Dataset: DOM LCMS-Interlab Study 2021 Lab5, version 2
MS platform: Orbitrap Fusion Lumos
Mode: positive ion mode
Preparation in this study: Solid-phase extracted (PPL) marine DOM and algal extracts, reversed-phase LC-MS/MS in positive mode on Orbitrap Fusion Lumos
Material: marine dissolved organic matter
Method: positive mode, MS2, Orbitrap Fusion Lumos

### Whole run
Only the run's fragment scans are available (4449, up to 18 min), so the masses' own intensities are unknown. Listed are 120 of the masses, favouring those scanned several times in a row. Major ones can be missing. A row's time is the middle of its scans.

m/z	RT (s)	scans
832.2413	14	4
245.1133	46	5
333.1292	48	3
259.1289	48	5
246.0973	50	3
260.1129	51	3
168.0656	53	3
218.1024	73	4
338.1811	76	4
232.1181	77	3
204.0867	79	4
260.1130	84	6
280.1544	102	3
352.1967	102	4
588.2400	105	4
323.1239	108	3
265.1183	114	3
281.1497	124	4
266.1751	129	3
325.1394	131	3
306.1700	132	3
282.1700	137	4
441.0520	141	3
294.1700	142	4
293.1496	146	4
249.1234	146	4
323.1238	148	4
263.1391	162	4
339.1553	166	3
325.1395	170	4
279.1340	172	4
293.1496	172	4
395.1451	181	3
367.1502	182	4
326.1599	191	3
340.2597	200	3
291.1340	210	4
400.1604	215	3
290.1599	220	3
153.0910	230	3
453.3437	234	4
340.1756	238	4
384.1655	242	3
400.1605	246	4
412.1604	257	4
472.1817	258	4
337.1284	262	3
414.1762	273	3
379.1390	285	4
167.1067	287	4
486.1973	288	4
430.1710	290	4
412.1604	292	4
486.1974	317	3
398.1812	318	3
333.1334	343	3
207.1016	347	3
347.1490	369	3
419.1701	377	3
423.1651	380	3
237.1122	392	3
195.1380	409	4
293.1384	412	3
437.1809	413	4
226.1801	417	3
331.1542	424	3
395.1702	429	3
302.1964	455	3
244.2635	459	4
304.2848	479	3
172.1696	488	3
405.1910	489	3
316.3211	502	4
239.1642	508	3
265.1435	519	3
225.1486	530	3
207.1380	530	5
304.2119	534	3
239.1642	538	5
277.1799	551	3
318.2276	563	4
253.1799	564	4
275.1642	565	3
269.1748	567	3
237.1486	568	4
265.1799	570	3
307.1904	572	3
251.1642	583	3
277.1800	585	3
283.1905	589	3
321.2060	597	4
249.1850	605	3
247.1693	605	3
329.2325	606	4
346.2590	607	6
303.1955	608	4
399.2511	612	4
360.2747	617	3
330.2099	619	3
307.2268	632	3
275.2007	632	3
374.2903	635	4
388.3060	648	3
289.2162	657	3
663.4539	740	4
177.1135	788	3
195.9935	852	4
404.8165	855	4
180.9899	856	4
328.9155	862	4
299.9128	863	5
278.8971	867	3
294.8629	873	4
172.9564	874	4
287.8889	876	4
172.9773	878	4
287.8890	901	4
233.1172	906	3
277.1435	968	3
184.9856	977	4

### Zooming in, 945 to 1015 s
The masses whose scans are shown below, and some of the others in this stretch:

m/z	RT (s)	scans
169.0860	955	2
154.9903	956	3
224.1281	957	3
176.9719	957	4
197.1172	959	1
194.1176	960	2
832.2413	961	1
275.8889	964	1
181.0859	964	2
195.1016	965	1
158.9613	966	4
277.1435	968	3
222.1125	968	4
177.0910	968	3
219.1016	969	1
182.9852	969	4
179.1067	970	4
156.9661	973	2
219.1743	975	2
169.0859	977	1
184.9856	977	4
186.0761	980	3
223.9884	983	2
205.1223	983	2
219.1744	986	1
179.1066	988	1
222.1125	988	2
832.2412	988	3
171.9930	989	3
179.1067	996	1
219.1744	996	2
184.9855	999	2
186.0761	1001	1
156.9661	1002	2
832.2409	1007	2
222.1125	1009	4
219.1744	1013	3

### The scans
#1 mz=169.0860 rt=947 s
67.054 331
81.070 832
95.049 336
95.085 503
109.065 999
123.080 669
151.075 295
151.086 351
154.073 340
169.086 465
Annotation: Likely formula C9H12O3 ([M+H]+, ion C9H13O3+). This scan alone may not settle the call.
Assigned peaks: 67.054 C5H7+; 81.070 C6H9+ (C3H4O3 lost); 95.049 C6H7O+ (C3H6O2 lost); 95.085 C7H11+ (C2H2O3 lost); 109.065 C7H9O+ (C2H4O2 lost); 123.080 C8H11O+ (CH2O2 lost); 151.075 C9H11O2+ (H2O lost); 169.086 C9H13O3+ precursor
Ranked candidates for C9H12O3 [M+H]+: Epoxyoxophorone, CC1(C)CC(=O)C2OC2(C)C1=O 0.14; 8-oxaspiro[4.5]decane-7,9-dione, O=C1CC2(CCCC2)CC(=O)O1 0.05; 4,5,8,9-tetrahydro-3H-oxecine-2,10-dione, O=C1CCC=CCCCC(=O)O1 0.03; 4-cyclobutyloxane-2,6-dione, O=C1CC(C2CCC2)CC(=O)O1 0.03; not listed 0.75

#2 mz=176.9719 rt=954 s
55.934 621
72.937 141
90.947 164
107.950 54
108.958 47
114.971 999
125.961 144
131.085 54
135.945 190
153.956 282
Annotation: Likely inorganic or metal-containing ion.

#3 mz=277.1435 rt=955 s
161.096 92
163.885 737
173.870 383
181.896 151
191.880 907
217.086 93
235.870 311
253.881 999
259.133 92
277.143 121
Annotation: Best ion formula, uncertain: C16H21O4+. The call may need more than this one scan. Some main peaks are unassigned, so the spectrum may be mixed.

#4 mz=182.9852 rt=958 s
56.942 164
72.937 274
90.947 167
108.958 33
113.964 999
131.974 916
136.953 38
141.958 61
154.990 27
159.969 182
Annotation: Likely inorganic or metal-containing ion.

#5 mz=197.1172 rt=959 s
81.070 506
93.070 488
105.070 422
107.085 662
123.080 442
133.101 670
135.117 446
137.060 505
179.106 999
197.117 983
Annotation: [M+H]+ of C11H16O3; best candidate, uncertain: Loliolide, CC1(C)CC(O)CC2(C)OC(=O)C=C12. Likely class: Benzofurans.
Assigned peaks: 81.070 C6H9+; 93.070 C7H9+; 105.070 C8H9+ (C3H8O3 lost); 107.085 C8H11+ (C3H6O3 lost); 123.080 C8H11O+ (C3H6O2 lost); 133.101 C10H13+ (CH2O2 + H2O lost); 135.117 C10H15+ (CH2O3 lost); 137.060 C8H9O2+ (C3H8O lost); 179.106 C11H15O2+ (H2O lost); 197.117 C11H17O3+ precursor
Ranked candidates for C11H16O3 [M+H]+: Loliolide, CC1(C)CC(O)CC2(C)OC(=O)C=C12 0.65; not listed 0.35

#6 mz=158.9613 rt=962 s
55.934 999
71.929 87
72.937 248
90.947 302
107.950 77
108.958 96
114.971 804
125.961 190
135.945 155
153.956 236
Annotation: Likely salt cluster ion.

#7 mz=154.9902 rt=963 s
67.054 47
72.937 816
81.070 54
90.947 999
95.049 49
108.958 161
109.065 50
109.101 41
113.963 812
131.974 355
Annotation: Likely inorganic or metal-containing ion.

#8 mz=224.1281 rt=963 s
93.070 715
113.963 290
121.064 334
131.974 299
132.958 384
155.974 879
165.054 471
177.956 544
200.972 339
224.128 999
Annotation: Best ion formula, uncertain: C12H18NO3+. Some main peaks are unassigned, so the spectrum may be mixed.

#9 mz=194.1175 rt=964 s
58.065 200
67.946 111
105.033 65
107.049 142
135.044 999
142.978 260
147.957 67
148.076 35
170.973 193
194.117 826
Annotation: Likely formula C11H15NO2 ([M+H]+, ion C11H16NO2+).
Assigned peaks: 58.065 C3H8N+; 105.033 C7H5O+ (C4H11NO lost); 107.049 C7H7O+ (C4H9NO lost); 135.044 C8H7O2+ (C3H9N lost); 194.117 C11H16NO2+ precursor

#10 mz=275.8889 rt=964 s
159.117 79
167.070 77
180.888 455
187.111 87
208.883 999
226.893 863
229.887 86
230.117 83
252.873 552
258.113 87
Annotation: Likely inorganic or metal-containing ion.

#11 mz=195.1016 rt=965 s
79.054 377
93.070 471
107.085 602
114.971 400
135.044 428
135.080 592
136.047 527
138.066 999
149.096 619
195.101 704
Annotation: Likely formula C11H14O3 ([M+H]+, ion C11H15O3+).
Assigned peaks: 79.054 C6H7+; 93.070 C7H9+; 107.085 C8H11+ (C3H4O3 lost); 135.044 C8H7O2+ (C3H8O lost); 135.080 C9H11O+ (C2H4O2 lost); 149.096 C10H13O+ (CH2O2 lost); 195.101 C11H15O3+ precursor

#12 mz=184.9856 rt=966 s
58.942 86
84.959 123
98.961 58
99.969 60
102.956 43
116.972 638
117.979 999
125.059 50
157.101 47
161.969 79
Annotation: Likely inorganic or metal-containing ion.

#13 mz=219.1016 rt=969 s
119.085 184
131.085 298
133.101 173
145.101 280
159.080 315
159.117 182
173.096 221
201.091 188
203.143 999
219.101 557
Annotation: Ion formula C13H15O3+; adduct and structure open.
Assigned peaks: 119.085 C9H11+; 131.085 C10H11+ (C3H4O3 lost); 133.101 C10H13+ (C3H2O3 lost); 145.101 C11H13+ (C2H2O3 lost); 159.080 C11H11O+ (C2H4O2 lost); 173.096 C12H13O+ (CH2O2 lost); 201.091 C13H13O2+ (H2O lost); 219.101 C13H15O3+ precursor

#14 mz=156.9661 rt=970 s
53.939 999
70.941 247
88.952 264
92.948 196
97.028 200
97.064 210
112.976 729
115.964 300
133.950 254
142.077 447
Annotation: Likely inorganic or metal-containing ion. This scan alone may not settle the call.

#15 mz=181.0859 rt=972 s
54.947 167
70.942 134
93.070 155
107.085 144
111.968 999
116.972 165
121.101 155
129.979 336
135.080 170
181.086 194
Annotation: Best ion formula, uncertain: C10H13O3+. Some main peaks are unassigned, so the spectrum may be mixed.

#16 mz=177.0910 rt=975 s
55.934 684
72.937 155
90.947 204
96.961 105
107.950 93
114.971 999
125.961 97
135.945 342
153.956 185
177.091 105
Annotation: Ion formula C11H13O2+; adduct and structure open. This ion alone may not settle the call. Some main peaks are unassigned, so the spectrum may be mixed.

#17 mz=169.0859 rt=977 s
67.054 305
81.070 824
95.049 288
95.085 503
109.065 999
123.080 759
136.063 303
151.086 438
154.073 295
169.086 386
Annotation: Likely formula C9H12O3 ([M+H]+, ion C9H13O3+).
Assigned peaks: 67.054 C5H7+; 81.070 C6H9+ (C3H4O3 lost); 95.049 C6H7O+ (C3H6O2 lost); 95.085 C7H11+ (C2H2O3 lost); 109.065 C7H9O+ (C2H4O2 lost); 123.080 C8H11O+ (CH2O2 lost); 169.086 C9H13O3+ precursor
Ranked candidates for C9H12O3 [M+H]+: 8-oxaspiro[4.5]decane-7,9-dione, O=C1CC2(CCCC2)CC(=O)O1 0.07; Epoxyoxophorone, CC1(C)CC(=O)C2OC2(C)C1=O 0.05; not listed 0.88

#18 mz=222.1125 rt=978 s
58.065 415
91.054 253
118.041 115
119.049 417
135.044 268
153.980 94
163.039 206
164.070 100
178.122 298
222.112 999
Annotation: Ion formula C12H16NO3+; adduct and structure open.
Assigned peaks: 58.065 C3H8N+; 91.054 C7H7+; 118.041 C8H6O+•; 119.049 C8H7O+; 135.044 C8H7O2+ (C4H9NO lost); 163.039 C9H7O3+ (C3H9N lost); 164.070 C9H10NO2+ (C3H6O lost); 178.122 C11H16NO+ (CO2 lost); 222.112 C12H16NO3+ precursor

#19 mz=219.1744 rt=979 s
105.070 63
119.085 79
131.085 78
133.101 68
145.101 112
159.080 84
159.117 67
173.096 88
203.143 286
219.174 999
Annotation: Ion formula C15H23O+; adduct and structure open.
Assigned peaks: 105.070 C8H9+; 119.085 C9H11+; 131.085 C10H11+ (C5H12O lost); 133.101 C10H13+ (C5H10O lost); 145.101 C11H13+ (C4H10O lost); 159.117 C12H15+ (C3H8O lost); 203.143 C14H19O+ (CH4 lost); 219.174 C15H23O+ precursor

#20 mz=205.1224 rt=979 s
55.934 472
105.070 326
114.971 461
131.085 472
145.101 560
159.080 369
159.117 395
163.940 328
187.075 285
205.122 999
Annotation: Ion formula C13H17O2+; adduct and structure open.
Assigned peaks: 105.070 C8H9+; 131.085 C10H11+ (C3H6O2 lost); 145.101 C11H13+ (C2H4O2 lost); 159.080 C11H11O+ (C2H6O lost); 159.117 C12H15+ (CH2O2 lost); 205.122 C13H17O2+ precursor

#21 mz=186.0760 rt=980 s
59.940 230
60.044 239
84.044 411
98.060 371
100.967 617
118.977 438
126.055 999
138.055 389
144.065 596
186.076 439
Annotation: Ion formula C8H12NO4+; adduct and structure open.
Assigned peaks: 60.044 C2H6NO+; 84.044 C4H6NO+; 98.060 C5H8NO+ (C3H4O3 lost); 126.055 C6H8NO2+ (C2H4O2 lost); 138.055 C7H8NO2+ (CH4O2 lost); 144.065 C6H10NO3+ (C2H2O lost); 186.076 C8H12NO4+ precursor
Ranked candidates for C8H13NO5 [M+H-H2O]+: CC(=O)NC1C2OCC(O2)C(O)C1O 0.12; not listed 0.88

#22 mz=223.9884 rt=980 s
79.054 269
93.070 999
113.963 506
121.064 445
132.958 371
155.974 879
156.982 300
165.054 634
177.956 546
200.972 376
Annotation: Likely inorganic or metal-containing ion.

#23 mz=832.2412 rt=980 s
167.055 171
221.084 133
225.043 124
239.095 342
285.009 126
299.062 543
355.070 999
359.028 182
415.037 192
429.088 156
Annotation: Likely siloxane background ion.

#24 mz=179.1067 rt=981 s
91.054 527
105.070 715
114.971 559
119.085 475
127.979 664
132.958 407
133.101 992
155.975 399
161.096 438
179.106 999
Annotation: Ion formula C11H15O2+; adduct and structure open.
Assigned peaks: 91.054 C7H7+ (C4H8O2 lost); 105.070 C8H9+ (C3H6O2 lost); 119.085 C9H11+ (C2H4O2 lost); 133.101 C10H13+ (CH2O2 lost); 161.096 C11H13O+ (H2O lost); 179.106 C11H15O2+ precursor

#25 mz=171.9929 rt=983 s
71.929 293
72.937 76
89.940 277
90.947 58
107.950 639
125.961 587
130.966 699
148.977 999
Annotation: Likely inorganic or metal-containing ion.

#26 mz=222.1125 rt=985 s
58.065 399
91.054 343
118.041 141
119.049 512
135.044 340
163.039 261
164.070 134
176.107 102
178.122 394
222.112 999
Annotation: Ion formula C12H16NO3+; adduct and structure open.
Assigned peaks: 58.065 C3H8N+; 91.054 C7H7+; 118.041 C8H6O+•; 119.049 C8H7O+; 135.044 C8H7O2+ (C4H9NO lost); 163.039 C9H7O3+ (C3H9N lost); 164.070 C9H10NO2+ (C3H6O lost); 176.107 C11H14NO+ (CH2O2 lost); 178.122 C11H16NO+ (CO2 lost); 222.112 C12H16NO3+ precursor

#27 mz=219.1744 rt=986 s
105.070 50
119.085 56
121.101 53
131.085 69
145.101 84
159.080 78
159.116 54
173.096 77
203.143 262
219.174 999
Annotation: Ion formula C15H23O+; adduct and structure open.
Assigned peaks: 105.070 C8H9+; 119.085 C9H11+; 121.101 C9H13+ (C6H10O lost); 131.085 C10H11+ (C5H12O lost); 145.101 C11H13+ (C4H10O lost); 159.116 C12H15+ (C3H8O lost); 203.143 C14H19O+ (CH4 lost); 219.174 C15H23O+ precursor

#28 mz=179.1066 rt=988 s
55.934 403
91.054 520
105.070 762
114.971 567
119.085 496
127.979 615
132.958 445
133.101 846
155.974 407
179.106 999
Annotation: Ion formula C11H15O2+; adduct and structure open.
Assigned peaks: 91.054 C7H7+ (C4H8O2 lost); 105.070 C8H9+ (C3H6O2 lost); 119.085 C9H11+ (C2H4O2 lost); 133.101 C10H13+ (CH2O2 lost); 179.106 C11H15O2+ precursor

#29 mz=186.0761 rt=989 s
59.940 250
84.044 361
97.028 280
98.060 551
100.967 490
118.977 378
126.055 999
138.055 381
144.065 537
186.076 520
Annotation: Ion formula C8H12NO4+; adduct and structure open.
Assigned peaks: 84.044 C4H6NO+; 97.028 C5H5O2+ (C3H7NO2 lost); 98.060 C5H8NO+ (C3H4O3 lost); 126.055 C6H8NO2+ (C2H4O2 lost); 138.055 C7H8NO2+ (CH4O2 lost); 144.065 C6H10NO3+ (C2H2O lost); 186.076 C8H12NO4+ precursor
Ranked candidates for C8H13NO5 [M+H-H2O]+: CC(=O)NC1C2OCC(O2)C(O)C1O 0.12; not listed 0.88

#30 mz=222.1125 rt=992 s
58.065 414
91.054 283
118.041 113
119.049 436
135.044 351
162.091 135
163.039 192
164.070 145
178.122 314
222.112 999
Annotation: Ion formula C12H16NO3+; adduct and structure open.
Assigned peaks: 58.065 C3H8N+; 91.054 C7H7+; 118.041 C8H6O+•; 119.049 C8H7O+; 135.044 C8H7O2+ (C4H9NO lost); 162.091 C10H12NO+ (C2H4O2 lost); 163.039 C9H7O3+ (C3H9N lost); 164.070 C9H10NO2+ (C3H6O lost); 178.122 C11H16NO+ (CO2 lost); 222.112 C12H16NO3+ precursor

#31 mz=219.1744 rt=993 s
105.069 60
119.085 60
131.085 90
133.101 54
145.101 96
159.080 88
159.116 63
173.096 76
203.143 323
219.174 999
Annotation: Ion formula C15H23O+; adduct and structure open.
Assigned peaks: 105.069 C8H9+; 119.085 C9H11+; 131.085 C10H11+ (C5H12O lost); 133.101 C10H13+ (C5H10O lost); 145.101 C11H13+ (C4H10O lost); 159.116 C12H15+ (C3H8O lost); 203.143 C14H19O+ (CH4 lost); 219.174 C15H23O+ precursor

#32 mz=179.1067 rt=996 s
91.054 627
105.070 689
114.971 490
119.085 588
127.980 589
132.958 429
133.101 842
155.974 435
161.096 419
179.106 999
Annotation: Ion formula C11H15O2+; adduct and structure open.
Assigned peaks: 91.054 C7H7+ (C4H8O2 lost); 105.070 C8H9+ (C3H6O2 lost); 119.085 C9H11+ (C2H4O2 lost); 133.101 C10H13+ (CH2O2 lost); 161.096 C11H13O+ (H2O lost); 179.106 C11H15O2+ precursor

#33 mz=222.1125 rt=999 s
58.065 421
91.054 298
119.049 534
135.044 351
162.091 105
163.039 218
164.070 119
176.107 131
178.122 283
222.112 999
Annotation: Ion formula C12H16NO3+; adduct and structure open.
Assigned peaks: 58.065 C3H8N+; 91.054 C7H7+; 119.049 C8H7O+; 135.044 C8H7O2+ (C4H9NO lost); 162.091 C10H12NO+ (C2H4O2 lost); 163.039 C9H7O3+ (C3H9N lost); 164.070 C9H10NO2+ (C3H6O lost); 176.107 C11H14NO+ (CH2O2 lost); 178.122 C11H16NO+ (CO2 lost); 222.112 C12H16NO3+ precursor

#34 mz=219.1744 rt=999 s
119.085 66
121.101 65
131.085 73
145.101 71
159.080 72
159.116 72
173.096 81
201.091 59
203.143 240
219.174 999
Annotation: Ion formula C15H23O+; adduct and structure open.
Assigned peaks: 119.085 C9H11+; 121.101 C9H13+ (C6H10O lost); 131.085 C10H11+ (C5H12O lost); 145.101 C11H13+ (C4H10O lost); 159.116 C12H15+ (C3H8O lost); 203.143 C14H19O+ (CH4 lost); 219.174 C15H23O+ precursor

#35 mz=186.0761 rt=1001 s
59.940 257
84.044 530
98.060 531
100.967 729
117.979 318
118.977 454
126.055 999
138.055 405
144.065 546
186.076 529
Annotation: Ion formula C8H12NO4+; adduct and structure open.
Assigned peaks: 84.044 C4H6NO+; 98.060 C5H8NO+ (C3H4O3 lost); 126.055 C6H8NO2+ (C2H4O2 lost); 138.055 C7H8NO2+ (CH4O2 lost); 144.065 C6H10NO3+ (C2H2O lost); 186.076 C8H12NO4+ precursor
Ranked candidates for C8H13NO5 [M+H-H2O]+: CC(=O)NC1C2OCC(O2)C(O)C1O 0.12; not listed 0.88

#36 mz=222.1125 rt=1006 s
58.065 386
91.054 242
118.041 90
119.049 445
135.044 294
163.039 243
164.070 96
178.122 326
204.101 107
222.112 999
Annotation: Ion formula C12H16NO3+; adduct and structure open.
Assigned peaks: 58.065 C3H8N+; 91.054 C7H7+; 118.041 C8H6O+•; 119.049 C8H7O+; 135.044 C8H7O2+ (C4H9NO lost); 163.039 C9H7O3+ (C3H9N lost); 164.070 C9H10NO2+ (C3H6O lost); 178.122 C11H16NO+ (CO2 lost); 204.101 C12H14NO2+ (H2O lost); 222.112 C12H16NO3+ precursor

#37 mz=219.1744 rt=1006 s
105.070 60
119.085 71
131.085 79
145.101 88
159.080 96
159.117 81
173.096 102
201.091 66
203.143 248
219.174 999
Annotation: Ion formula C15H23O+; adduct and structure open.
Assigned peaks: 105.070 C8H9+; 119.085 C9H11+; 131.085 C10H11+ (C5H12O lost); 145.101 C11H13+ (C4H10O lost); 159.117 C12H15+ (C3H8O lost); 203.143 C14H19O+ (CH4 lost); 219.174 C15H23O+ precursor

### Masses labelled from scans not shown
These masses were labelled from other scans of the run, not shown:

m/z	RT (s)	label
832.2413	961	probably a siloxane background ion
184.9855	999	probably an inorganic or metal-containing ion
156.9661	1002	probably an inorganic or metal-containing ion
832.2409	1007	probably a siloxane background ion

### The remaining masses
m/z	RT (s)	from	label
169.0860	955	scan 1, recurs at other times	probably C9H12O3 [M+H]+ (perhaps background, or a peak's tail)
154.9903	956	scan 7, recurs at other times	probably an inorganic or metal-containing ion (perhaps background, or a peak's tail)
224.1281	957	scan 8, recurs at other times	tentatively C12H18NO3+ (the spectrum may be mixed) (perhaps background, or a peak's tail)
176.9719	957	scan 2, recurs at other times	probably an inorganic or metal-containing ion (perhaps background, or a peak's tail)
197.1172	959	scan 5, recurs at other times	tentatively Loliolide, C11H16O3 [M+H]+ (perhaps background, or a peak's tail)
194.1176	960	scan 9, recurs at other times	probably C11H15NO2 [M+H]+ (perhaps background, or a peak's tail)
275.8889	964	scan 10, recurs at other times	probably an inorganic or metal-containing ion (perhaps background, or a peak's tail)
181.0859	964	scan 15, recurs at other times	tentatively C10H13O3+ (the spectrum may be mixed) (perhaps background, or a peak's tail)
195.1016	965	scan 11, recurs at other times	probably C11H14O3 [M+H]+ (perhaps background, or a peak's tail)
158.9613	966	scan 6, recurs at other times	probably a salt cluster ion (perhaps background, or a peak's tail)
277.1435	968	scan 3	tentatively C16H21O4+ (the spectrum may be mixed)
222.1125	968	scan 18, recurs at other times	C12H16NO3+ (perhaps background, or a peak's tail)
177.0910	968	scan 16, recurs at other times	probably C11H13O2+ (the spectrum may be mixed) (perhaps background, or a peak's tail)
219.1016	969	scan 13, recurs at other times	C13H15O3+ (perhaps background, or a peak's tail)
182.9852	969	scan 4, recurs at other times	probably an inorganic or metal-containing ion (perhaps background, or a peak's tail)
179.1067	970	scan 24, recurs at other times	C11H15O2+ (perhaps background, or a peak's tail)
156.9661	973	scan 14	probably an inorganic or metal-containing ion
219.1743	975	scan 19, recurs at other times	C15H23O+ (perhaps background, or a peak's tail)
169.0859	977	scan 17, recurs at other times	probably C9H12O3 [M+H]+ (perhaps background, or a peak's tail)
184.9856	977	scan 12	probably an inorganic or metal-containing ion
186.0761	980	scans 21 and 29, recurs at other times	C8H12NO4+ (perhaps background, or a peak's tail)
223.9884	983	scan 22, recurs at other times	probably an inorganic or metal-containing ion (perhaps background, or a peak's tail)
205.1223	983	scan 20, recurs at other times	C13H17O2+ (perhaps background, or a peak's tail)
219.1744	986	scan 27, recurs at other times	C15H23O+ (perhaps background, or a peak's tail)
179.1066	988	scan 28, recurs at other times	C11H15O2+ (perhaps background, or a peak's tail)
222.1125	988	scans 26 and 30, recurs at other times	C12H16NO3+ (perhaps background, or a peak's tail)
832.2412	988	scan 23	probably a siloxane background ion
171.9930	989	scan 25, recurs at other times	probably an inorganic or metal-containing ion (perhaps background, or a peak's tail)
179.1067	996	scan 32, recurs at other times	C11H15O2+ (perhaps background, or a peak's tail)
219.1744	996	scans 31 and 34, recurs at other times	C15H23O+ (perhaps background, or a peak's tail)
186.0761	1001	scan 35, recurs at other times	C8H12NO4+ (perhaps background, or a peak's tail)
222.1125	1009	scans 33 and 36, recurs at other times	C12H16NO3+ (perhaps background, or a peak's tail)
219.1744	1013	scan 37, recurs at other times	C15H23O+ (perhaps background, or a peak's tail)